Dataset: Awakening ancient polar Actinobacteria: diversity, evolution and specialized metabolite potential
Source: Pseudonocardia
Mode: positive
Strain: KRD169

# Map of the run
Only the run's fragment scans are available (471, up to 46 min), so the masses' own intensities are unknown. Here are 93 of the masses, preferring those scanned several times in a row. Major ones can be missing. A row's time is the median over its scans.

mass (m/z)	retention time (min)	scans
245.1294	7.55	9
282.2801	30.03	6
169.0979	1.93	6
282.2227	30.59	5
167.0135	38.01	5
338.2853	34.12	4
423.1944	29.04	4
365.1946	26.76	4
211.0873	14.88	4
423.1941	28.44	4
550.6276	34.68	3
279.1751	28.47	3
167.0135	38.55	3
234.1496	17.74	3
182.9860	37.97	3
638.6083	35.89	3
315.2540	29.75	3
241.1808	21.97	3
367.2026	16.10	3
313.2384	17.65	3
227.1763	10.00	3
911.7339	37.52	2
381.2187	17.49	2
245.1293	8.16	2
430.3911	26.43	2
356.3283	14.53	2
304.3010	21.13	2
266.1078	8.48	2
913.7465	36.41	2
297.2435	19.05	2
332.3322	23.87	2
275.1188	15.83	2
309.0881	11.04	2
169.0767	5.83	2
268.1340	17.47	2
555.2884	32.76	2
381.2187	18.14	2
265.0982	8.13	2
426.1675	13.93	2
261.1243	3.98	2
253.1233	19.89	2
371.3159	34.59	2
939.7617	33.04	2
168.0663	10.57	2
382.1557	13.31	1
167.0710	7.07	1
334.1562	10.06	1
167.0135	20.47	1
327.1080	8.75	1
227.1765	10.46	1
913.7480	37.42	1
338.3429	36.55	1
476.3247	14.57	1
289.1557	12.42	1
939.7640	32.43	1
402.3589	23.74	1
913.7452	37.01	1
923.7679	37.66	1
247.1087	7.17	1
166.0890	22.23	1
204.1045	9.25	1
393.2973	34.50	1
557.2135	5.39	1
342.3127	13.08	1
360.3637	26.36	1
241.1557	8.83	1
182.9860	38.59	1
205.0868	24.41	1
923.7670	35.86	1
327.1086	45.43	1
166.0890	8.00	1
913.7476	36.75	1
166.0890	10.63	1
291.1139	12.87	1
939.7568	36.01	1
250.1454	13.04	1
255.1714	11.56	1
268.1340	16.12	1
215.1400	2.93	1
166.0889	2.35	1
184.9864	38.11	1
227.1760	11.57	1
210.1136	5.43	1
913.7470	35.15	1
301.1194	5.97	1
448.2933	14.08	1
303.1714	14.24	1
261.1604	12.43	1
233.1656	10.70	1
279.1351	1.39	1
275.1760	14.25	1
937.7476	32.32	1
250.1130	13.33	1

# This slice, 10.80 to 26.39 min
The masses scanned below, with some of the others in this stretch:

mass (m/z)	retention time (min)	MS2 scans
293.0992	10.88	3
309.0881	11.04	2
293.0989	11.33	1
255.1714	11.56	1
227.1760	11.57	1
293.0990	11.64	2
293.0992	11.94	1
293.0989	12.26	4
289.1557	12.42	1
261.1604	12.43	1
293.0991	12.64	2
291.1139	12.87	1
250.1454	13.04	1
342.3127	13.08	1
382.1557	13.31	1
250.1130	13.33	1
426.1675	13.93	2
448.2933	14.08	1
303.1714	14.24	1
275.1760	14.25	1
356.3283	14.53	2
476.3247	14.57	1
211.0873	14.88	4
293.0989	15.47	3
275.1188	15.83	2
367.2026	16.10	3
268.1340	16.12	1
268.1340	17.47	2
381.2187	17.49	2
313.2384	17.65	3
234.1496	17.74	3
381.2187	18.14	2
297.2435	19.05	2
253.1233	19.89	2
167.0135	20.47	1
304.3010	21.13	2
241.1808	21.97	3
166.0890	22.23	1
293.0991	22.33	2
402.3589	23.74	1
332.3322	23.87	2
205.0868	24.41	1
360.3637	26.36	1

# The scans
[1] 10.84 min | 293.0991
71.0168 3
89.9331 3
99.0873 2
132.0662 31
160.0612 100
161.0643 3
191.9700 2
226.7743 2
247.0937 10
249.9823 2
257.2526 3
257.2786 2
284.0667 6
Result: Ion formula probably C10H17N2O8+. The call may need more than this one scan.
Chance of each structure for C10H16N2O8 [M+H]+:
  EDTA, O=C(O)CN(CCN(CC(=O)O)CC(=O)O)CC(=O)O, p=42%
  none of these, p=58%
Assigned peaks:
  247.0937 C9H15N2O6+
  160.0612 C6H10NO4+
  132.0662 C5H10NO3+

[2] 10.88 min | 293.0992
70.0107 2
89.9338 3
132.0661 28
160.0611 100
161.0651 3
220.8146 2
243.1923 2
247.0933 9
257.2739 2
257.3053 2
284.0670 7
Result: Ion formula probably C10H17N2O8+. The call may need more than this one scan.
Chance of each structure for C10H16N2O8 [M+H]+:
  EDTA, O=C(O)CN(CCN(CC(=O)O)CC(=O)O)CC(=O)O, p=42%
  none of these, p=58%
Assigned peaks:
  247.0933 C9H15N2O6+
  160.0611 C6H10NO4+
  132.0661 C5H10NO3+

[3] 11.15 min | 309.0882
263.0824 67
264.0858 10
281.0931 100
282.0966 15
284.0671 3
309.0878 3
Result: Likely Flazin, O=C(O)c1cc2c([nH]c3ccccc32)c(-c2ccc(CO)o2)n1 (C17H12N2O4, [M+H]+).
Chance of each structure for C17H12N2O4 [M+H]+:
  Flazin, O=C(O)c1cc2c([nH]c3ccccc32)c(-c2ccc(CO)o2)n1, p=76%
  none of these, p=24%
Assigned peaks:
  309.0878 precursor
  281.0931 C16H13N2O3+
  263.0824 C16H11N2O2+

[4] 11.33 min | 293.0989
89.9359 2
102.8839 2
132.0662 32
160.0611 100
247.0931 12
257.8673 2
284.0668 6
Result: [M+H]+ of C10H16N2O8; probably EDTA, O=C(O)CN(CCN(CC(=O)O)CC(=O)O)CC(=O)O or a near isomer.
Chance of each structure for C10H16N2O8 [M+H]+:
  EDTA, O=C(O)CN(CCN(CC(=O)O)CC(=O)O)CC(=O)O, p=47%
  none of these, p=53%
Assigned peaks:
  247.0931 C9H15N2O6+
  160.0611 C6H10NO4+
  132.0662 C5H10NO3+

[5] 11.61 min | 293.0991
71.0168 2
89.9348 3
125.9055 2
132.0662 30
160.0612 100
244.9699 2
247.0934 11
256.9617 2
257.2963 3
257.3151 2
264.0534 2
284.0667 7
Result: Ion formula probably C10H17N2O8+. The call may need more than this one scan.
Chance of each structure for C10H16N2O8 [M+H]+:
  EDTA, O=C(O)CN(CCN(CC(=O)O)CC(=O)O)CC(=O)O, p=48%
  none of these, p=52%
Assigned peaks:
  247.0934 C9H15N2O6+
  160.0612 C6H10NO4+
  132.0662 C5H10NO3+

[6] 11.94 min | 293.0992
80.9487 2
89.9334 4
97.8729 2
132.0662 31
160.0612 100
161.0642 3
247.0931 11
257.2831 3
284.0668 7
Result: [M+H]+ of C10H16N2O8; probably EDTA, O=C(O)CN(CCN(CC(=O)O)CC(=O)O)CC(=O)O or a near isomer. Likely class: Carboxylic acids and derivatives.
Chance of each structure for C10H16N2O8 [M+H]+:
  EDTA, O=C(O)CN(CCN(CC(=O)O)CC(=O)O)CC(=O)O, p=46%
  none of these, p=54%
Assigned peaks:
  247.0931 C9H15N2O6+
  160.0612 C6H10NO4+
  132.0662 C5H10NO3+

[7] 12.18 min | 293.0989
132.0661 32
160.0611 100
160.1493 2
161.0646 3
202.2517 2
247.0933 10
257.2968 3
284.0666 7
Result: [M+H]+ of C10H16N2O8; probably EDTA, O=C(O)CN(CCN(CC(=O)O)CC(=O)O)CC(=O)O or a near isomer.
Chance of each structure for C10H16N2O8 [M+H]+:
  EDTA, O=C(O)CN(CCN(CC(=O)O)CC(=O)O)CC(=O)O, p=47%
  none of these, p=53%
Assigned peaks:
  247.0933 C9H15N2O6+
  160.0611 C6H10NO4+
  132.0661 C5H10NO3+

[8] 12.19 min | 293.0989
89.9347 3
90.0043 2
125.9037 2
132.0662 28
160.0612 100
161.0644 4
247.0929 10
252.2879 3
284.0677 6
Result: [M+H]+ of C10H16N2O8; best candidate, uncertain: EDTA, O=C(O)CN(CCN(CC(=O)O)CC(=O)O)CC(=O)O. Likely class: Carboxylic acids and derivatives. A better scan would help confirm this.
Chance of each structure for C10H16N2O8 [M+H]+:
  EDTA, O=C(O)CN(CCN(CC(=O)O)CC(=O)O)CC(=O)O, p=55%
  O=COCN(CCN(CC(=O)O)CC(=O)O)COC=O, p=6%
  EDDS, O=C(O)CC(NCCNC(CC(=O)O)C(=O)O)C(=O)O, p=4%
  none of these, p=35%
Assigned peaks:
  247.0929 C9H15N2O6+
  160.0612 C6H10NO4+
  132.0662 C5H10NO3+

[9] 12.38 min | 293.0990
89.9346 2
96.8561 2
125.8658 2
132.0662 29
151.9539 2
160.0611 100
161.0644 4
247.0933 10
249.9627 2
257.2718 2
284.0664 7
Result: Ion formula probably C10H17N2O8+. The call may need more than this one scan.
Chance of each structure for C10H16N2O8 [M+H]+:
  EDTA, O=C(O)CN(CCN(CC(=O)O)CC(=O)O)CC(=O)O, p=48%
  none of these, p=52%
Assigned peaks:
  247.0933 C9H15N2O6+
  160.0611 C6H10NO4+
  132.0662 C5H10NO3+

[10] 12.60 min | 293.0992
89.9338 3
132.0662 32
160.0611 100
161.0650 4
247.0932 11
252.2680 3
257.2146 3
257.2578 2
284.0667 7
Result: Ion formula probably C10H17N2O8+. The call may need more than this one scan.
Chance of each structure for C10H16N2O8 [M+H]+:
  EDTA, O=C(O)CN(CCN(CC(=O)O)CC(=O)O)CC(=O)O, p=42%
  none of these, p=58%
Assigned peaks:
  247.0932 C9H15N2O6+
  160.0611 C6H10NO4+
  132.0662 C5H10NO3+

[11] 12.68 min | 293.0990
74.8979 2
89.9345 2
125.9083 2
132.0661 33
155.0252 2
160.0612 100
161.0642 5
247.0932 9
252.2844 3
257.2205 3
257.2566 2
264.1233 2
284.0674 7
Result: Ion formula probably C10H17N2O8+. The call may need more than this one scan.
Chance of each structure for C10H16N2O8 [M+H]+:
  EDTA, O=C(O)CN(CCN(CC(=O)O)CC(=O)O)CC(=O)O, p=48%
  none of these, p=52%
Assigned peaks:
  247.0932 C9H15N2O6+
  160.0612 C6H10NO4+
  132.0661 C5H10NO3+

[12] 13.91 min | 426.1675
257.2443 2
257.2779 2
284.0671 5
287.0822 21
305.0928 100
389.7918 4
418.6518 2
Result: Ion formula probably C22H24N3O6+.
Assigned peaks:
  305.0928 C18H13N2O3+

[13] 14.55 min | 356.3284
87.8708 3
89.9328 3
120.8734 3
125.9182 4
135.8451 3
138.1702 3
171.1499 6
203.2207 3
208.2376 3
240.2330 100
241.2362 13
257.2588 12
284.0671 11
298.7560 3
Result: Small ions: 171.1499 C9H19N2O+. Candidate ion formulas, none certain: C20H42N3O2+, score 0.19.

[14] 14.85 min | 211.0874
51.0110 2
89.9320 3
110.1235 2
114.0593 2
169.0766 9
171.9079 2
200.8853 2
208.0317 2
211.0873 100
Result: Likely formula C13H10N2O ([M+H]+, ion C13H11N2O+).

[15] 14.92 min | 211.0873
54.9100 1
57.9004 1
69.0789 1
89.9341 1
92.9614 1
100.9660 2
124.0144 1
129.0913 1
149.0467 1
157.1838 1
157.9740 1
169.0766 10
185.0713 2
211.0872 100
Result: Likely formula C13H10N2O ([M+H]+, ion C13H11N2O+).

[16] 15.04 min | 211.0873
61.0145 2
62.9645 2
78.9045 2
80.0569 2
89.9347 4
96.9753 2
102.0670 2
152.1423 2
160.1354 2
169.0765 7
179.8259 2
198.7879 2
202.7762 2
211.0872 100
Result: Likely formula C13H10N2O ([M+H]+, ion C13H11N2O+).

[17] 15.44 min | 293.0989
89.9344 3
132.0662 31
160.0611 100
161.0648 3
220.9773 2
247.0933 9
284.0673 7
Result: [M+H]+ of C10H16N2O8; probably EDTA, O=C(O)CN(CCN(CC(=O)O)CC(=O)O)CC(=O)O or a near isomer.
Chance of each structure for C10H16N2O8 [M+H]+:
  EDTA, O=C(O)CN(CCN(CC(=O)O)CC(=O)O)CC(=O)O, p=47%
  none of these, p=53%
Assigned peaks:
  247.0933 C9H15N2O6+
  160.0611 C6H10NO4+
  132.0662 C5H10NO3+

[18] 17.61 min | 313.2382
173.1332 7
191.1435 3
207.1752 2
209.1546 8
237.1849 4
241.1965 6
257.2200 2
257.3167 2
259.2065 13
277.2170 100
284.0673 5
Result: Likely formula C18H32O4 ([M+H]+, ion C18H33O4+).
Assigned peaks:
  277.2170 C18H29O2+
  259.2065 C18H27O+
  241.1965 C18H25+
  209.1546 C13H21O2+

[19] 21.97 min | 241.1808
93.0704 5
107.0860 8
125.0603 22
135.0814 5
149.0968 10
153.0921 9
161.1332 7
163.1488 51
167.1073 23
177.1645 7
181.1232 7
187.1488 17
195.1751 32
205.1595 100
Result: Ion formula C14H25O3+; adduct and structure open.
Assigned peaks:
  205.1595 C14H21O+
  195.1751 C13H23O+
  187.1488 C14H19+
  181.1232 C11H17O2+
  177.1645 C13H21+
  167.1073 C10H15O2+
  163.1488 C12H19+
  161.1332 C12H17+
  153.0921 C9H13O2+
  125.0603 C7H9O2+
  107.0860 C8H11+
  93.0704 C7H9+

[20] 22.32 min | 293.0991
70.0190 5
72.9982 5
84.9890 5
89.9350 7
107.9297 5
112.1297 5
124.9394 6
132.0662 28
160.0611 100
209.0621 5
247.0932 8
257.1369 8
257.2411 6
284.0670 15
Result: [M+H]+ of C10H16N2O8: EDTA, O=C(O)CN(CCN(CC(=O)O)CC(=O)O)CC(=O)O, or an isomer much like it.
Chance of each structure for C10H16N2O8 [M+H]+:
  EDTA, O=C(O)CN(CCN(CC(=O)O)CC(=O)O)CC(=O)O, p=43%
  O=COCN(CCN(CC(=O)O)CC(=O)O)COC=O, p=7%
  O=CC(O)N(CCN(CC(=O)O)CC(=O)O)CC(=O)O, p=3%
  none of these, p=47%
Assigned peaks:
  247.0932 C9H15N2O6+
  160.0611 C6H10NO4+
  132.0662 C5H10NO3+

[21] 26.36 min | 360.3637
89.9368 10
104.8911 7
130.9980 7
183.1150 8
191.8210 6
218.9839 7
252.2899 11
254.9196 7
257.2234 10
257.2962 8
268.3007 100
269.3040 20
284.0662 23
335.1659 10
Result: [M]+ of C25H46N: Cetalkonium, CCCCCCCCCCCCCCCC[N+](C)(C)Cc1ccccc1, or an isomer much like it.
Chance of each structure for C25H46N [M]+:
  Cetalkonium, CCCCCCCCCCCCCCCC[N+](C)(C)Cc1ccccc1, p=43%
  none of these, p=57%
Assigned peaks:
  268.3007 C18H38N+

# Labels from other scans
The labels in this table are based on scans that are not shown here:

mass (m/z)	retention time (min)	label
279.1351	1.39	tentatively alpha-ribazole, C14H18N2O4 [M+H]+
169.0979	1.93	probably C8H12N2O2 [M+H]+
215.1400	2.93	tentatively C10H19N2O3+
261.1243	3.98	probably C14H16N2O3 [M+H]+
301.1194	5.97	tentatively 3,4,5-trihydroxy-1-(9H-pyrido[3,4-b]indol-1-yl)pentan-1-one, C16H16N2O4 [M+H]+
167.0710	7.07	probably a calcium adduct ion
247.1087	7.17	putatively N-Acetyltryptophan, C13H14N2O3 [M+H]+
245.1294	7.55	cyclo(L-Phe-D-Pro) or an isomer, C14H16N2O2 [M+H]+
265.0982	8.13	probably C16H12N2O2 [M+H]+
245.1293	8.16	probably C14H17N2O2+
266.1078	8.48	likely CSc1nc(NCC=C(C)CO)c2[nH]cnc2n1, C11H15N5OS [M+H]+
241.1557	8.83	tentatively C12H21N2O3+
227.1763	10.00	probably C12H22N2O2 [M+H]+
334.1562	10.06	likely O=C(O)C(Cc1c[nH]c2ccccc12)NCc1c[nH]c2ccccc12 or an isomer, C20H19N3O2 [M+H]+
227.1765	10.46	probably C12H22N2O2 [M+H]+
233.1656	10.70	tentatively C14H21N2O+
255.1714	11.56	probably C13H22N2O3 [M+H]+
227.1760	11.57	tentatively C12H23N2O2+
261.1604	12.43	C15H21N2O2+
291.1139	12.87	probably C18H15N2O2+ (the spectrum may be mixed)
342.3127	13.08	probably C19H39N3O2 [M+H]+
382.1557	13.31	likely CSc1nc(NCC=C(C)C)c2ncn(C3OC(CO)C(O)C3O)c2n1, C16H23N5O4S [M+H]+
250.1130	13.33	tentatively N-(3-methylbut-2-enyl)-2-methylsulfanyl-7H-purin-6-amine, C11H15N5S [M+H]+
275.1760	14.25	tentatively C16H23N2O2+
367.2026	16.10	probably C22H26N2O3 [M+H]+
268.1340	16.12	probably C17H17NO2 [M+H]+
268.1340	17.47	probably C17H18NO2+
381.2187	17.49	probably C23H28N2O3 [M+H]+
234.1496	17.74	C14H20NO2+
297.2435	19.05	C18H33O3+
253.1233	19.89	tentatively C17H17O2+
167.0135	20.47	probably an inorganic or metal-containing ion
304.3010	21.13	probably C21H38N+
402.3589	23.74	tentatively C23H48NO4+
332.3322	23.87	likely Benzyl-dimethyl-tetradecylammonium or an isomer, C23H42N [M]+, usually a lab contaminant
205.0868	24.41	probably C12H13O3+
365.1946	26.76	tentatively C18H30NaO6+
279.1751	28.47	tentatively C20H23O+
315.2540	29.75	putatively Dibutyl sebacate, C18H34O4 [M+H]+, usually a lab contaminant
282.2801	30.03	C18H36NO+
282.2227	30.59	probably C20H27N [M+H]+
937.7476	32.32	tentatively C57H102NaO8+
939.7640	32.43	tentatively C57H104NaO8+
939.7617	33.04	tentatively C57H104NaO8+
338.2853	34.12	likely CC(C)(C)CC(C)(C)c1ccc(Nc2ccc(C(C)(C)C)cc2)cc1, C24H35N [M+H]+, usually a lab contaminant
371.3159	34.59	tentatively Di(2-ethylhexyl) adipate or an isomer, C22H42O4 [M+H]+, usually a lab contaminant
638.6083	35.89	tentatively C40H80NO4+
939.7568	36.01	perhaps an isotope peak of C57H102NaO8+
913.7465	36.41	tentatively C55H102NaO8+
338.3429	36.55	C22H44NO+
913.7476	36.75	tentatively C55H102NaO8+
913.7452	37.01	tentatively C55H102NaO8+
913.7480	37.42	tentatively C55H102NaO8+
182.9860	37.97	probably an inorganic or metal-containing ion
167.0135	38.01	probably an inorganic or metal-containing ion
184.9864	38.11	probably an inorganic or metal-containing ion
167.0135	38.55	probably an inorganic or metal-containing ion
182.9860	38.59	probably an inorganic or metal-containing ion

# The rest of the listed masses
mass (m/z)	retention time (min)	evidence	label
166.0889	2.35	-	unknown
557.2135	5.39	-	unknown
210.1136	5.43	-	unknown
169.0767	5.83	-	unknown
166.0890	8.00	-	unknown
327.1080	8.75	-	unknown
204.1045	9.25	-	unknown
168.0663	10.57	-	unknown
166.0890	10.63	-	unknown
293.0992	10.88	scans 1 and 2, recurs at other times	tentatively C10H17N2O8+ (perhaps background, or a peak's tail)
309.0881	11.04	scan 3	likely Flazin, C17H12N2O4 [M+H]+
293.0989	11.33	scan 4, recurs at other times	likely EDTA or an isomer, C10H16N2O8 [M+H]+, usually a lab contaminant (perhaps background, or a peak's tail)
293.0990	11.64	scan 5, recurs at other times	tentatively C10H17N2O8+ (perhaps background, or a peak's tail)
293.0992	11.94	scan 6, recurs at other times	likely EDTA or an isomer, C10H16N2O8 [M+H]+, usually a lab contaminant (perhaps background, or a peak's tail)
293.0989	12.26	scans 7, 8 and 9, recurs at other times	likely EDTA or an isomer, C10H16N2O8 [M+H]+, usually a lab contaminant (perhaps background, or a peak's tail)
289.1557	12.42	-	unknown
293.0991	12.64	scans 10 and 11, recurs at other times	tentatively C10H17N2O8+ (perhaps background, or a peak's tail)
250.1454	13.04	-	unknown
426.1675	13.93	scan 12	tentatively C22H24N3O6+
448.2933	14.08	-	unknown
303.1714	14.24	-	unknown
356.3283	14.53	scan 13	unknown
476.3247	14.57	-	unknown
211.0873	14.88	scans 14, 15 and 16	probably C13H10N2O [M+H]+
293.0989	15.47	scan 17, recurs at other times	likely EDTA or an isomer, C10H16N2O8 [M+H]+, usually a lab contaminant (perhaps background, or a peak's tail)
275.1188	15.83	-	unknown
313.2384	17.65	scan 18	probably C18H32O4 [M+H]+
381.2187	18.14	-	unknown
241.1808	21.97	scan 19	C14H25O3+
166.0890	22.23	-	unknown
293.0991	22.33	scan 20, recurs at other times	EDTA or an isomer, C10H16N2O8 [M+H]+, usually a lab contaminant (perhaps background, or a peak's tail)
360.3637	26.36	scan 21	Cetalkonium or an isomer, C25H46N [M]+, usually a lab contaminant
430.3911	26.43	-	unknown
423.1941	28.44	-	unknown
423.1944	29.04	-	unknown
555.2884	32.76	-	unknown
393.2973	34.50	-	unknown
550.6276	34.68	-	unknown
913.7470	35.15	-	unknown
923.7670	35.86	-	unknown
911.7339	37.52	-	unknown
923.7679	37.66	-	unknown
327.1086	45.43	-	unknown